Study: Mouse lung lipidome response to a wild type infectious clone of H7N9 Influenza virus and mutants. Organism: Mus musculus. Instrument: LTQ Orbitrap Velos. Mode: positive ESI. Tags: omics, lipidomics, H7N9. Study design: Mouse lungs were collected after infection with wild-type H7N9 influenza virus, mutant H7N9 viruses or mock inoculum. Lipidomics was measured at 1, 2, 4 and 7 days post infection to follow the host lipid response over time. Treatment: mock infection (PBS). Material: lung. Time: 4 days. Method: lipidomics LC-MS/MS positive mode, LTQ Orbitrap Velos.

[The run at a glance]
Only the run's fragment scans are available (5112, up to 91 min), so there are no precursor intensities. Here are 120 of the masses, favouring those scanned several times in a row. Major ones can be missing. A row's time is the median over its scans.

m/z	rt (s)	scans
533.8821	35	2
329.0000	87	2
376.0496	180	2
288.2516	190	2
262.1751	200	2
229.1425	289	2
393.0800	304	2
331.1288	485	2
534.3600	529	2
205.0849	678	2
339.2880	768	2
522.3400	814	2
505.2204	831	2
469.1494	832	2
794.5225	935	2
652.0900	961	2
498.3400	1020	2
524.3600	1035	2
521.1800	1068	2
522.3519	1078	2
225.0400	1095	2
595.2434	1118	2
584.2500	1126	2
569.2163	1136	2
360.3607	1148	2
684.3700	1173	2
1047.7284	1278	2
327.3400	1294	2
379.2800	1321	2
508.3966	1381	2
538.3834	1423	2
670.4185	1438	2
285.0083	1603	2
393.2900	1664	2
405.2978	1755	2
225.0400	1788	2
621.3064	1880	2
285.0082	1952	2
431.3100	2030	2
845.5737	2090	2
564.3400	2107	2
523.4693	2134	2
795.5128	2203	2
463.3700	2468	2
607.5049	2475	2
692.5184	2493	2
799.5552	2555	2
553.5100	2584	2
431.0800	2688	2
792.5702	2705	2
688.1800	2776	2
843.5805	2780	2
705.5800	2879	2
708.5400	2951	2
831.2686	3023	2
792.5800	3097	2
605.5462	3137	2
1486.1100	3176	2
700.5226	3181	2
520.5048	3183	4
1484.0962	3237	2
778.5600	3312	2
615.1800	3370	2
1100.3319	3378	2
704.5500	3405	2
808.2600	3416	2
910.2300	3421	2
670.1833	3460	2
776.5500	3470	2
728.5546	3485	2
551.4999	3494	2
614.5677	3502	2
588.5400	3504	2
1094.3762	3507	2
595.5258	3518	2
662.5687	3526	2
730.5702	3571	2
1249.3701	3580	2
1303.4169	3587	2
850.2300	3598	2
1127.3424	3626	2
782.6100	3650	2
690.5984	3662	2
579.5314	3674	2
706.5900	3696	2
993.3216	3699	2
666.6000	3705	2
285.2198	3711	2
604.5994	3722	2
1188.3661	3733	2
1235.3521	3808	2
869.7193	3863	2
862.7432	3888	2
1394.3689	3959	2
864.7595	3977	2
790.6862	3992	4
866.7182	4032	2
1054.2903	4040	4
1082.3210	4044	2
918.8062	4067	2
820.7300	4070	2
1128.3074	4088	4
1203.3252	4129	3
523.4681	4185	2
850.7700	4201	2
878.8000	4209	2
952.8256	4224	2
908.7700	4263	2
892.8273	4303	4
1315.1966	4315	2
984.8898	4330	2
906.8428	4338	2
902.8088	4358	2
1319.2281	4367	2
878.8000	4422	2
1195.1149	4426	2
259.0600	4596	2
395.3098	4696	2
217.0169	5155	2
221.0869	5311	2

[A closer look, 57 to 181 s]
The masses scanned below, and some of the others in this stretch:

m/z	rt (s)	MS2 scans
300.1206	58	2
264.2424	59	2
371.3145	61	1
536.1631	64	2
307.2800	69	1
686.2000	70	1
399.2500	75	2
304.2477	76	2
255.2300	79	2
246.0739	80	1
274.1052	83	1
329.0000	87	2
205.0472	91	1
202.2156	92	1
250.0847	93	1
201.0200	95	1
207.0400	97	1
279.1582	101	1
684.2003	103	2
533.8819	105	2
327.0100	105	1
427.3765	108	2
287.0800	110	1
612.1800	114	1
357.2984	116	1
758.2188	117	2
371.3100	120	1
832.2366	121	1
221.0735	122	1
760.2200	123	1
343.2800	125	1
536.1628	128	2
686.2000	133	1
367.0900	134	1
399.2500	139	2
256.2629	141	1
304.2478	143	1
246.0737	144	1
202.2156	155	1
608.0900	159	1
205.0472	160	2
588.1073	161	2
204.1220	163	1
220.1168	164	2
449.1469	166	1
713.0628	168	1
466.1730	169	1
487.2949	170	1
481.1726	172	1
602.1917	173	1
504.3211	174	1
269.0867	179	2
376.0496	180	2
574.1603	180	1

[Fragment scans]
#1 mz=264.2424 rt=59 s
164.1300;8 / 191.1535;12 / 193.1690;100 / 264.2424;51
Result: Candidate ion formulas, none certain: C16H30N3+, score 0.52. If right, neutral C16H29N3, [M+H]+. Assuming C16H30N3+: assigned product ions: 193.1690 C12H21N2+, 191.1535 C12H19N2+.

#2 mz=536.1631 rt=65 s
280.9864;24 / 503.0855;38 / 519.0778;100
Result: Likely siloxane background ion. A better scan would help confirm this.

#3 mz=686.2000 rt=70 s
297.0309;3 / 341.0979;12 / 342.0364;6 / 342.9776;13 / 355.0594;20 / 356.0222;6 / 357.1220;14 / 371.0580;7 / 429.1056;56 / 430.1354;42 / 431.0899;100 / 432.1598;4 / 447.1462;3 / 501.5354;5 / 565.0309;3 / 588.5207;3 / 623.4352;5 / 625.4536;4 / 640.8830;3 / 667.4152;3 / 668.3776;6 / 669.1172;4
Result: Candidate ion formulas, none certain: C26H41NO18P+, score 0.15.

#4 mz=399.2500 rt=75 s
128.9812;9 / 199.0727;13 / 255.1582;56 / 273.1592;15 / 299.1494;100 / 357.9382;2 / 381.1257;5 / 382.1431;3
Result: Ion formula C18H40O7P+; adduct and structure open. A better scan would help confirm this. Much of the strong signal is not assigned to this ion.

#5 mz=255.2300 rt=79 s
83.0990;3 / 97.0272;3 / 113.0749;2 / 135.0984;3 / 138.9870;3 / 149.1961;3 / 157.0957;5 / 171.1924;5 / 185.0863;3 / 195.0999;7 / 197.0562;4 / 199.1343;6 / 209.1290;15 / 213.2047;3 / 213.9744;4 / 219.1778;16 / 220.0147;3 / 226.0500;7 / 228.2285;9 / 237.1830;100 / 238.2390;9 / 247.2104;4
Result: Ion formula C16H31O2+; adduct and structure open. A better scan would help confirm this. Much of the strong signal is not assigned to this ion.

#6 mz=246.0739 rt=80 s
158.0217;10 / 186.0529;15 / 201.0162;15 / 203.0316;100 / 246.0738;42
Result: Neutral losses: C2H7N to 201.0162, C2H4O2 to 186.0529.

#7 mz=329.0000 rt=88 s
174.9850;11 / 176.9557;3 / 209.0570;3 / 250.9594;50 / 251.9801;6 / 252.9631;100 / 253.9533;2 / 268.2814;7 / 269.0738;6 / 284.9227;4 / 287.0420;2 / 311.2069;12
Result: Ion formula C10H14KN2O4S2+; adduct and structure open. A better scan would help confirm this.

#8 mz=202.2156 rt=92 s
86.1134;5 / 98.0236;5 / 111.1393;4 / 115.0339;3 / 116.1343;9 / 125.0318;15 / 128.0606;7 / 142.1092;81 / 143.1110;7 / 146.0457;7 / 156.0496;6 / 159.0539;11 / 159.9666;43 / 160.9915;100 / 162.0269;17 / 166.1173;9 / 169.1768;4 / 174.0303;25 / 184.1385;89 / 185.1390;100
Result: Tentative composition C12H28NO+. Much of the strong signal is not assigned to this ion.

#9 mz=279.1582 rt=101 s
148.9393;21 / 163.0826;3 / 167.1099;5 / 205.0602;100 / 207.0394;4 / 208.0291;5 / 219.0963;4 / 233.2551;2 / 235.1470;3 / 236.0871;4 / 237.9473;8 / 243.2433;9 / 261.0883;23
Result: Tentative composition C16H23O4+. A better scan would help confirm this. Much of the strong signal is not assigned to this ion.

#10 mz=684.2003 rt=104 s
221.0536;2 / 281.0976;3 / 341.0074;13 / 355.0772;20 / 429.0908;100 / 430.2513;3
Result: Likely siloxane background ion. A better scan would help confirm this.

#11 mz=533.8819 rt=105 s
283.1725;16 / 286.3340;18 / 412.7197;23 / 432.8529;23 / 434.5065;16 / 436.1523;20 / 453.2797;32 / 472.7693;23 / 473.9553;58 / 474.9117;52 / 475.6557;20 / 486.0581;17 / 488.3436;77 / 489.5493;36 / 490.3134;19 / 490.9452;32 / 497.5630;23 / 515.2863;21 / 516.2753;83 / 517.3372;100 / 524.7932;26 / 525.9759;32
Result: Likely inorganic or metal-containing ion. A better scan would help confirm this.

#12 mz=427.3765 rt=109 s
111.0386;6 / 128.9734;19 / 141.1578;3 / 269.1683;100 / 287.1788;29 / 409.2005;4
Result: Ion formula C26H51O4+; adduct and structure open. A better scan would help confirm this. Much of the strong signal is not assigned to this ion.

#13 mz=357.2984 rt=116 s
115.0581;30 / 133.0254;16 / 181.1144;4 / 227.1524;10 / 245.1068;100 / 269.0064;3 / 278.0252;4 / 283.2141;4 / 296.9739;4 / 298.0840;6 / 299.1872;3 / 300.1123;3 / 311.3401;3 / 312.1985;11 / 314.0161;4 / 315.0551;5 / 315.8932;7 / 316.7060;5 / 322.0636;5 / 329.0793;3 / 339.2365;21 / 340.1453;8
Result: Tentative composition C21H41O4+. A better scan would help confirm this. Much of the strong signal is not assigned to this ion.

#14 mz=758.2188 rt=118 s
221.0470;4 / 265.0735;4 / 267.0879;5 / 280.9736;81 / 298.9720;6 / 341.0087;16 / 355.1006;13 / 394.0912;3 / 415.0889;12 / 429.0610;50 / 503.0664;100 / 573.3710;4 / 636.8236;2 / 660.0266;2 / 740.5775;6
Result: Likely siloxane background ion. A better scan would help confirm this.

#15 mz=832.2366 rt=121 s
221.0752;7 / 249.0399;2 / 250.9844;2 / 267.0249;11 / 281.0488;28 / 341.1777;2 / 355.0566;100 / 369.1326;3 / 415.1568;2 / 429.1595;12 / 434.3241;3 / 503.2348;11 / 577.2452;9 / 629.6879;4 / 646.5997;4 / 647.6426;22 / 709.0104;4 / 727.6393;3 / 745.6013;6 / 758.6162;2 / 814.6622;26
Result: Likely siloxane background ion. A better scan would help confirm this.

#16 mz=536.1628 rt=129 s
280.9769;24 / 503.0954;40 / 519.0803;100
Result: Likely siloxane background ion. A better scan would help confirm this.

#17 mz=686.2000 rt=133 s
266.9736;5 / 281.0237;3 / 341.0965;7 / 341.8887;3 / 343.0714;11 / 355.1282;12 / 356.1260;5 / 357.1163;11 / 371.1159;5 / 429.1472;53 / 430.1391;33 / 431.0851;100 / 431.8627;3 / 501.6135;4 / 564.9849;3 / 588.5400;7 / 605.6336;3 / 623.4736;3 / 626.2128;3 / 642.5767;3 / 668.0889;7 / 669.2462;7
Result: Candidate ion formulas, none certain: C26H41NO18P+, score 0.11.

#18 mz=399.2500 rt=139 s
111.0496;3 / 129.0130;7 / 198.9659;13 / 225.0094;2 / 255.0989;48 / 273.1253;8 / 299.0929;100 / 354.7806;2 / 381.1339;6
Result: Ion formula C18H40O7P+; adduct and structure open. A better scan would help confirm this. Much of the strong signal is not assigned to this ion.

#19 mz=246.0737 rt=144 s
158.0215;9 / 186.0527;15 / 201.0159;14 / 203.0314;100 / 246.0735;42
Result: Neutral losses: C2H7N to 201.0159, C2H4O2 to 186.0527.

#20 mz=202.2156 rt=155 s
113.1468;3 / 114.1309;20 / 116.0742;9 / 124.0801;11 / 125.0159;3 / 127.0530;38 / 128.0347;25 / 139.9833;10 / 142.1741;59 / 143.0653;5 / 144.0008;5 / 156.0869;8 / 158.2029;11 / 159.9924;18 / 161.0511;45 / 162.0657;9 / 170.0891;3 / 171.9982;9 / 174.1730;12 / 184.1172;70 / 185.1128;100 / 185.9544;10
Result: Tentative composition C12H28NO+. Much of the strong signal is not assigned to this ion.

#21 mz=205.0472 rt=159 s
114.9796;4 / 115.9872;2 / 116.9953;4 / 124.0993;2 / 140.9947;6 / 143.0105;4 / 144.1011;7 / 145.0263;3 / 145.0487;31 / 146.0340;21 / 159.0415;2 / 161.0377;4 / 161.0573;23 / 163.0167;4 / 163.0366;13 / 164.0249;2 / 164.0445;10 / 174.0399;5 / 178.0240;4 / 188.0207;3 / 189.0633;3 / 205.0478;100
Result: Neutral losses: NH3 to 188.0207, C2H2O to 163.0366, CO2 to 161.0573.

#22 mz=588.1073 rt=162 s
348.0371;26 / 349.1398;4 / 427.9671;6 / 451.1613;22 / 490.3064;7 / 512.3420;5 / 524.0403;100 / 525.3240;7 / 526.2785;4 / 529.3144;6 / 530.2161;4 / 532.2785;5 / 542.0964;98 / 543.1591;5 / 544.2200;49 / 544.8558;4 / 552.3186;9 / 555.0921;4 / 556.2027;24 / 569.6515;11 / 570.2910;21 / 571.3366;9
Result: Ion formula C17H28N5O14P2+; adduct and structure open. A better scan would help confirm this. Much of the strong signal is not assigned to this ion.

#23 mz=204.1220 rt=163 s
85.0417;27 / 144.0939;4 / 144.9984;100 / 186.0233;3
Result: Tentative composition C9H18NO4+. Much of the strong signal is not assigned to this ion.

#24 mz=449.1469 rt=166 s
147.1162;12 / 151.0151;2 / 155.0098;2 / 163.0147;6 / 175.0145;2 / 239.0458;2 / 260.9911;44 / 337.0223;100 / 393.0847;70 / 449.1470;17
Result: Tentatively CC(C)(C)c1ccc(OP2(=O)OCC3(COP(=O)(O)OC3)CO2)c(C(C)(C)C)c1 (C19H30O8P2, [M+H]+).
Candidates for C19H30O8P2 [M+H]+, with the chance of each: CC(C)(C)c1ccc(OP2(=O)OCC3(COP(=O)(O)OC3)CO2)c(C(C)(C)C)c1 52% | something else 48%
Peaks: 147.1162 = C11H15+ | 163.0147 = C5H8O4P+ | 260.9911 = C5H11O8P2+ | 337.0223 = C11H15O8P2+ | 393.0847 = C15H23O8P2+ (loss of C4H8) | 449.1470 = precursor

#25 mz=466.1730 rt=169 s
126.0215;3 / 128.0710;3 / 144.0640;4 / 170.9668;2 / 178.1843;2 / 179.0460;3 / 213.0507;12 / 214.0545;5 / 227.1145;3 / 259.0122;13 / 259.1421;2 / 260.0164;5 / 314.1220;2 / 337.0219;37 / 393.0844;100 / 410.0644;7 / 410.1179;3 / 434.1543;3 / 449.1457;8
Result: Appears at about the same time as scan 24, and together they fit one molecule, C19H30O8P2, as [M+H]+ there and [M+NH4]+ here. That would make the ion C19H34NO8P2+.
Peaks: 259.0122 = C6H13O7P2+ | 337.0219 = C11H15O8P2+ | 393.0844 = C15H23O8P2+ (loss of C4H11N) | 449.1457 = C19H31O8P2+ (loss of NH3)

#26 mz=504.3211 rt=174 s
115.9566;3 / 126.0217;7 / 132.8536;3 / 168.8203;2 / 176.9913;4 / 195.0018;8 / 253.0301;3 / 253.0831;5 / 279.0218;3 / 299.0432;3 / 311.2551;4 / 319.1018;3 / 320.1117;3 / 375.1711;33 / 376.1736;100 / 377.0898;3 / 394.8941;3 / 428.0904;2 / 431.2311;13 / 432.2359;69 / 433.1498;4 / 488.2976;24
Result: Tentative composition C29H47NO4P+. Another ion of the same compound would help confirm this. Much of the strong signal is not assigned to this ion.

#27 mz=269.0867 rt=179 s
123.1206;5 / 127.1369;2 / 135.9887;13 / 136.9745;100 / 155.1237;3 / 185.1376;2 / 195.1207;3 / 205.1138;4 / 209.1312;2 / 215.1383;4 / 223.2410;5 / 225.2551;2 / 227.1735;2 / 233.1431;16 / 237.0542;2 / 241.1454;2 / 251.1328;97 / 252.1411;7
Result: Ion formula C10H13N4O5+; adduct and structure open. A better scan would help confirm this. Much of the strong signal is not assigned to this ion.

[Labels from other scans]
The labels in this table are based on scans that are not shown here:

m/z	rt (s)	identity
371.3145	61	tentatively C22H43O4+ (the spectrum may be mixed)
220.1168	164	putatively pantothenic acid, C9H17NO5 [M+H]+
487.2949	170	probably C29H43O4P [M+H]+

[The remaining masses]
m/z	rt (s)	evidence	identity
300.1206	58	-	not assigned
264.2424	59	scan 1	not assigned
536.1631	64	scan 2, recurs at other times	probably a siloxane background ion (perhaps background, or a peak's tail)
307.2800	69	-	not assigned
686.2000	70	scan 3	not assigned
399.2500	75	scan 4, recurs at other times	probably C18H40O7P+ (the spectrum may be mixed) (perhaps background, or a peak's tail)
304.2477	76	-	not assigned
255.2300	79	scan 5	probably C16H31O2+ (the spectrum may be mixed)
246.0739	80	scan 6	not assigned
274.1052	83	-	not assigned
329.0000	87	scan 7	probably C10H14KN2O4S2+
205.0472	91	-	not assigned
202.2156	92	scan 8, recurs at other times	tentatively C12H28NO+ (the spectrum may be mixed) (perhaps background, or a peak's tail)
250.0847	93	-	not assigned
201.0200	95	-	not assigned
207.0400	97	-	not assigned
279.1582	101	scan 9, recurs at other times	tentatively C16H23O4+ (the spectrum may be mixed) (perhaps background, or a peak's tail)
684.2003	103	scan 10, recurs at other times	probably a siloxane background ion (perhaps background, or a peak's tail)
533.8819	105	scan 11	probably an inorganic or metal-containing ion
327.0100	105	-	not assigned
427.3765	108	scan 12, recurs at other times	probably C26H51O4+ (the spectrum may be mixed) (perhaps background, or a peak's tail)
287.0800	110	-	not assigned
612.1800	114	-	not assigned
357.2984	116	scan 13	tentatively C21H41O4+ (the spectrum may be mixed)
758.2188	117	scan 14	probably a siloxane background ion
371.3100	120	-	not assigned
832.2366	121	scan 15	probably a siloxane background ion
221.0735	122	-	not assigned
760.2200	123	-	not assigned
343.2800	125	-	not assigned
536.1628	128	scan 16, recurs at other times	probably a siloxane background ion (perhaps background, or a peak's tail)
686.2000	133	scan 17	not assigned
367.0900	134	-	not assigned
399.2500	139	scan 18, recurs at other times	probably C18H40O7P+ (the spectrum may be mixed) (perhaps background, or a peak's tail)
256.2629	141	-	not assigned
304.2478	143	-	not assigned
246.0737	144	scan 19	not assigned
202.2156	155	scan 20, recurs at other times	tentatively C12H28NO+ (the spectrum may be mixed) (perhaps background, or a peak's tail)
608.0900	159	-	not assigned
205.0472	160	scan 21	not assigned
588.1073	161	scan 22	probably C17H28N5O14P2+ (the spectrum may be mixed)
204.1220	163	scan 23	tentatively C9H18NO4+ (the spectrum may be mixed)
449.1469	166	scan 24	tentatively CC(C)(C)c1ccc(OP2(=O)OCC3(COP(=O)(O)OC3)CO2)c(C(C)(C)C)c1, C19H30O8P2 [M+H]+, usually a lab contaminant
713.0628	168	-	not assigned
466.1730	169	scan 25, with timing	probably [M+NH4]+ of the molecule that gives 449.1469 (C19H30O8P2), usually a lab contaminant
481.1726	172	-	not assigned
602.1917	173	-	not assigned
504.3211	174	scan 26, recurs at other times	tentatively C29H47NO4P+ (the spectrum may be mixed) (perhaps background, or a peak's tail)
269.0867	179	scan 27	probably C10H13N4O5+ (the spectrum may be mixed)
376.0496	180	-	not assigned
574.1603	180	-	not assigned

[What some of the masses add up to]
- At 166 s, 2 masses probably come from one molecule, tentatively CC(C)(C)c1ccc(OP2(=O)OCC3(COP(=O)(O)OC3)CO2)c(C(C)(C)C)c1 (C19H30O8P2), usually a lab contaminant: 449.1469 [M+H]+ and 466.1730 [M+NH4]+.